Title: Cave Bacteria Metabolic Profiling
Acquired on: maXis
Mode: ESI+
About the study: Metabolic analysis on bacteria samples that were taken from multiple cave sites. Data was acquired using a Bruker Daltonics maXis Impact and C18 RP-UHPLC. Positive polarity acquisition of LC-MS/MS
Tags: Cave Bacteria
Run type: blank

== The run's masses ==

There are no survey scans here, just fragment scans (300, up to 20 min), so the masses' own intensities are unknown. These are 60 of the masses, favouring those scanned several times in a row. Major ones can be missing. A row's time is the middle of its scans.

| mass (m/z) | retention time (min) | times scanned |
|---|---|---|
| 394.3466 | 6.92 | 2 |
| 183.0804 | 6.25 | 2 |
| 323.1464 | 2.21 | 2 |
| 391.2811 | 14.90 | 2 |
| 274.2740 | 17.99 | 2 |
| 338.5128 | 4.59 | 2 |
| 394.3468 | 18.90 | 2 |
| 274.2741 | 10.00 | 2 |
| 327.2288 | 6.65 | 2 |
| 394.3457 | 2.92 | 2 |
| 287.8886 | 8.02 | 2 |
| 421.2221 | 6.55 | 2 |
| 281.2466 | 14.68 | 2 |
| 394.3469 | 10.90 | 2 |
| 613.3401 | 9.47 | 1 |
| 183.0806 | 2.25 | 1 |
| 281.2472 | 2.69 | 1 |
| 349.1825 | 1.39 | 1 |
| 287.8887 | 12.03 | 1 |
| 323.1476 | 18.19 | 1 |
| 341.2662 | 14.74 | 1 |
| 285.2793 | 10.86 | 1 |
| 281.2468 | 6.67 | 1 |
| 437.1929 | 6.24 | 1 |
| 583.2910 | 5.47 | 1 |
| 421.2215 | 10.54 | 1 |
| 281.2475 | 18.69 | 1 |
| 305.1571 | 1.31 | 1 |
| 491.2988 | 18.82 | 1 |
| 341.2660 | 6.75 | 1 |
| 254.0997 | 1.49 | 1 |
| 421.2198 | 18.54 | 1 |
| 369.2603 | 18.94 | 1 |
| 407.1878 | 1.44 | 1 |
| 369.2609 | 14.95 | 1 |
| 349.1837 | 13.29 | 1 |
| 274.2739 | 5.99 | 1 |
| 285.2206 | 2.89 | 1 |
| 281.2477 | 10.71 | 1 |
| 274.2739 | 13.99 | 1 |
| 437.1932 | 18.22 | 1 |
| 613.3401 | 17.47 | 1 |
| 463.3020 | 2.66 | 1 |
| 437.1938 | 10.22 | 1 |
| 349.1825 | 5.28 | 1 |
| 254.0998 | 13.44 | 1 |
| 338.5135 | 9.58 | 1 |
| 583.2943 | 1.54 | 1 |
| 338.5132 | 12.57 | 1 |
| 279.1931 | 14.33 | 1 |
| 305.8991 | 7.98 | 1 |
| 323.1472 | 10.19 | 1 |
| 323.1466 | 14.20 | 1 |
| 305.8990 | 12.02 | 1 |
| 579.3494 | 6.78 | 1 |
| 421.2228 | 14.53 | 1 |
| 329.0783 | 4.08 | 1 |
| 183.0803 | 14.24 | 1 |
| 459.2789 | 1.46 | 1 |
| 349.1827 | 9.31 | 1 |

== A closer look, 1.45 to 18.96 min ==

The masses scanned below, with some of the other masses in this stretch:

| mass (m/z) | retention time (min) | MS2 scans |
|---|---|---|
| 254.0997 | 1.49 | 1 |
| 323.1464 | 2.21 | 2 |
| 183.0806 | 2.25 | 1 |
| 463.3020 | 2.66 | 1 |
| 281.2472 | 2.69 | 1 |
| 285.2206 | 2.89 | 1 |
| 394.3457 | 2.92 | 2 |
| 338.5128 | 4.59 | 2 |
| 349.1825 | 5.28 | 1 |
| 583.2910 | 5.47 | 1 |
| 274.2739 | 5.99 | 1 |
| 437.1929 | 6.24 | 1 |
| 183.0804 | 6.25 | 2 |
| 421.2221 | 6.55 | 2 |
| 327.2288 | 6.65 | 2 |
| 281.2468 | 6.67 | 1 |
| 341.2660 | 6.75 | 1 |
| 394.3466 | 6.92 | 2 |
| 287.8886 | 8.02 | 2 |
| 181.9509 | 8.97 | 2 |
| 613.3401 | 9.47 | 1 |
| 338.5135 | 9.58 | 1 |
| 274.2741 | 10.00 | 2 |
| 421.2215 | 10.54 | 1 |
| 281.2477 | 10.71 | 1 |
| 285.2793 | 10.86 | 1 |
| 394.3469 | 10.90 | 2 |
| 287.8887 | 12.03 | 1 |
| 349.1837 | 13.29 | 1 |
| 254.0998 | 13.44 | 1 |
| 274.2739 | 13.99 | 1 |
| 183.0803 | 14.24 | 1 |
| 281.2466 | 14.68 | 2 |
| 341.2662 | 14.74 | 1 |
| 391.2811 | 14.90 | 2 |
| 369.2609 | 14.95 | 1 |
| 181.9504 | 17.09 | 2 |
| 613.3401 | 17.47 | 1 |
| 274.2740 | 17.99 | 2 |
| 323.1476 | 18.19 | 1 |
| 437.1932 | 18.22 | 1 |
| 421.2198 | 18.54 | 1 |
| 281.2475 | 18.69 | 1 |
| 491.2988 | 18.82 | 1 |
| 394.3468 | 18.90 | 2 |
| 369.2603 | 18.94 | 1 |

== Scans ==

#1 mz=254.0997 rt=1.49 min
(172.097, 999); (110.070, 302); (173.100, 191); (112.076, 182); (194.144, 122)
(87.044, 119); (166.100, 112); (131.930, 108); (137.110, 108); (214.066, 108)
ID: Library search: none. No confident formula. Fragments with one fitting formula: 87.044 C4H7O2+.

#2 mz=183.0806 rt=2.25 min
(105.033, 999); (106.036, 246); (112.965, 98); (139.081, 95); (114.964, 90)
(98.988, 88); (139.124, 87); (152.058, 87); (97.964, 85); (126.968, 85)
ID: Tentatively Benzophenone, O=C(c1ccccc1)c1ccccc1 (C13H10O, [M+H]+).
Annotated peaks:
105.033 C7H5O+ (C6H6 lost)
Chance of each structure for C13H10O [M+H]+:
0.57 Benzophenone, O=C(c1ccccc1)c1ccccc1
0.07 Atractylodin, CC=CC#CC#CC=Cc1ccco1
0.36 none of these

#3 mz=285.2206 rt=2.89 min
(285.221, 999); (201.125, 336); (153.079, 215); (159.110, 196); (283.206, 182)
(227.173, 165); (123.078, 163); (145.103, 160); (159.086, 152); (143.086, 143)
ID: Ion formula probably C20H29O+.

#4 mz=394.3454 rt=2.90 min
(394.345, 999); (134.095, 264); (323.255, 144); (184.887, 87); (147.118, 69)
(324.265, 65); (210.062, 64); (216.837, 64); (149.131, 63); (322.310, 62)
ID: Ion formula probably C28H44N+. This scan alone may not settle the call.

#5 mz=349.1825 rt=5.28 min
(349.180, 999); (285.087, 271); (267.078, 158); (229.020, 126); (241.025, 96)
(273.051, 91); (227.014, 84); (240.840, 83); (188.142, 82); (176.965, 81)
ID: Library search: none. No confident formula.

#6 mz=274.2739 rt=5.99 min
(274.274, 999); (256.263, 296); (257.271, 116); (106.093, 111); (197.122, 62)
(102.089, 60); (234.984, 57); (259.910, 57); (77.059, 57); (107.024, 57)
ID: Ion formula probably C16H36NO2+.

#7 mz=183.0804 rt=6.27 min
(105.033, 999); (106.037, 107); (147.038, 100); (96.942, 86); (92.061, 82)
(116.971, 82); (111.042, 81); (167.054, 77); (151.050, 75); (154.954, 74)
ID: Ion formula probably C13H11O+.
Annotated peaks:
105.033 C7H5O+ (C6H6 lost)
Chance of each structure for C13H10O [M+H]+:
0.43 Benzophenone, O=C(c1ccccc1)c1ccccc1
0.06 Atractylodin, CC=CC#CC#CC=Cc1ccco1
0.51 none of these

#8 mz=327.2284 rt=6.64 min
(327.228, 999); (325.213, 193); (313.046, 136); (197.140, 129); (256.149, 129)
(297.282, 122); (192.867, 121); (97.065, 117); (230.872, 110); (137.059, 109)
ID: Ion formula probably C20H32NaO2+. Another ion of the same compound would help confirm this.

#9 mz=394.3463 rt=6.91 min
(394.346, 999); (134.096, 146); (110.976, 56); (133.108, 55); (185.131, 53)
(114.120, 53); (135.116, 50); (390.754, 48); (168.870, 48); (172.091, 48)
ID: Ion formula probably C28H44N+. This scan alone may not settle the call.

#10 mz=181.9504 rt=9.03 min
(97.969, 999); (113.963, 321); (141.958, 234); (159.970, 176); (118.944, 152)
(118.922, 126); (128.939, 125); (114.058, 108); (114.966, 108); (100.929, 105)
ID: Reads as inorganic or metal-containing ion. This scan alone may not settle the call.

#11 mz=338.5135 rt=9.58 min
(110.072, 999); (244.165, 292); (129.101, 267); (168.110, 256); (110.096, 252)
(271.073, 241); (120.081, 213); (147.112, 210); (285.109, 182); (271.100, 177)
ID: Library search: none. No confident formula.

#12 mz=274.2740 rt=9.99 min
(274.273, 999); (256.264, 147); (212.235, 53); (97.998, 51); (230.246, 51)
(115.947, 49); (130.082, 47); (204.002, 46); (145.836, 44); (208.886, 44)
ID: Ion formula probably C16H36NO2+.

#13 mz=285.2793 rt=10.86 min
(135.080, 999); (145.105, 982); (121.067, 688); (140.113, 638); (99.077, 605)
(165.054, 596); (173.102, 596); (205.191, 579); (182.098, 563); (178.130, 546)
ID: Ion formula probably C18H37O2+. Much of the strong signal is not assigned to this ion.

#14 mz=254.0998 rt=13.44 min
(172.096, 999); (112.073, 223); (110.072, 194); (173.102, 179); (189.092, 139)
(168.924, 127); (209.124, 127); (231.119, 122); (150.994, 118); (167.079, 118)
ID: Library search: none. No confident formula.

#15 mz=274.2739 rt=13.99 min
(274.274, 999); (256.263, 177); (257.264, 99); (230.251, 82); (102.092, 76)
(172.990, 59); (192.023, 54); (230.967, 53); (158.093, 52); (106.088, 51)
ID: Ion formula probably C16H36NO2+.

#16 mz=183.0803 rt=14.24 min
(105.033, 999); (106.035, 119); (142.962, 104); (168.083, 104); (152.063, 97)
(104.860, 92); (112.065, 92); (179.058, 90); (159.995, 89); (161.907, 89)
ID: C13H11O+; most likely C13H10O as [M+H]+. No structure assigned.
Annotated peaks:
105.033 C7H5O+ (C6H6 lost)
Chance of each structure for C13H10O [M+H]+:
0.43 Benzophenone, O=C(c1ccccc1)c1ccccc1
0.04 2-cyclopenta-2,4-dien-1-ylidene-1-phenylethanone, O=C(C=C1C=CC=C1)c1ccccc1
0.04 Atractylodin, CC=CC#CC#CC=Cc1ccco1
0.49 none of these

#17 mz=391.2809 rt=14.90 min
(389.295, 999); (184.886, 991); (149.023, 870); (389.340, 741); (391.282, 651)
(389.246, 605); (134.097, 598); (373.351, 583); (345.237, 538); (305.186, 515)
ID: Ion formula probably C24H39O4+. This scan alone may not settle the call. Much of the strong signal is not assigned to this ion.

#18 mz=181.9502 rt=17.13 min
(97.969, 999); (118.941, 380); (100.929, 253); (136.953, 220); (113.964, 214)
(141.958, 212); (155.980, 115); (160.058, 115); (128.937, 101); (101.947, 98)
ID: Reads as inorganic or metal-containing ion. This scan alone may not settle the call.

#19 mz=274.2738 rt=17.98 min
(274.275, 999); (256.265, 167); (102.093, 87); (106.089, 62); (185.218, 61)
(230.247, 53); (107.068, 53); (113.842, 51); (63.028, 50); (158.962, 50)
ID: Ion formula probably C16H36NO2+.

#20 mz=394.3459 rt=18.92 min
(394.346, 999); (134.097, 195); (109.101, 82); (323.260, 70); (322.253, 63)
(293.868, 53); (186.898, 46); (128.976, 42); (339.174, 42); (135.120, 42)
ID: Likely DODPA, CC(C)(C)CC(C)(C)c1ccc(Nc2ccc(C(C)(C)CC(C)(C)C)cc2)cc1 (C28H43N, [M+H]+).

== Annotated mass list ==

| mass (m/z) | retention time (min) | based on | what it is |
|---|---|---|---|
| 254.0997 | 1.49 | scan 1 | no label |
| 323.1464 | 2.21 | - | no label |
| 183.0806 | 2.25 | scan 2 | tentatively Benzophenone, C13H10O [M+H]+, usually a lab contaminant |
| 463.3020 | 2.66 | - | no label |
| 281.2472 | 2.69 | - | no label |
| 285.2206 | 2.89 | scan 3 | tentatively C20H29O+ |
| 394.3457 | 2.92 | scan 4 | tentatively C28H44N+ |
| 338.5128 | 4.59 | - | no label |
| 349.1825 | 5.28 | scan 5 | no label |
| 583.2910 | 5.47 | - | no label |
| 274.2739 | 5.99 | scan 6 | tentatively C16H36NO2+ |
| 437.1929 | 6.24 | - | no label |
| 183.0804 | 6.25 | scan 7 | tentatively C13H11O+ |
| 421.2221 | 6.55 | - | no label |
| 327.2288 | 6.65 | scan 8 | tentatively C20H32NaO2+ |
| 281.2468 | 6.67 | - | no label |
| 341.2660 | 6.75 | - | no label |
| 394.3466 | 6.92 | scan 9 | tentatively C28H44N+ |
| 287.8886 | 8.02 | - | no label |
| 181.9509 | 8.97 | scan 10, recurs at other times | probably an inorganic or metal-containing ion (perhaps background, or a peak's tail) |
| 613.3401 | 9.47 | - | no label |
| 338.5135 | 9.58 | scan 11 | no label |
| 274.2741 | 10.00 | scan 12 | tentatively C16H36NO2+ |
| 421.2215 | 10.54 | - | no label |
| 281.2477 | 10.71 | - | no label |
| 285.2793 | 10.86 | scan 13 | tentatively C18H37O2+ (the spectrum may be mixed) |
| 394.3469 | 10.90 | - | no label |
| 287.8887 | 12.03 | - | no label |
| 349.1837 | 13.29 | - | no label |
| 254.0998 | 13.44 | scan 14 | no label |
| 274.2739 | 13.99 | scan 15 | tentatively C16H36NO2+ |
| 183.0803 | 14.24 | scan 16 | probably C13H10O [M+H]+ |
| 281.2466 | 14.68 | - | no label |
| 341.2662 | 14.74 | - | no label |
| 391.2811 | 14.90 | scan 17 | tentatively C24H39O4+ (the spectrum may be mixed) |
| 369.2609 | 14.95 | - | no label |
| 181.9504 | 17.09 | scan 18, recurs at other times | probably an inorganic or metal-containing ion (perhaps background, or a peak's tail) |
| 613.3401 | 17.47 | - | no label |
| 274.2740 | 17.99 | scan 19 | tentatively C16H36NO2+ |
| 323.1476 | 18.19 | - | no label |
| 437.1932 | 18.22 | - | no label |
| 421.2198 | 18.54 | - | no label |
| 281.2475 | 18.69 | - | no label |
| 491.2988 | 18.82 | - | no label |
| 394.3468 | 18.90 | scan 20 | likely DODPA, C28H43N [M+H]+, usually a lab contaminant |
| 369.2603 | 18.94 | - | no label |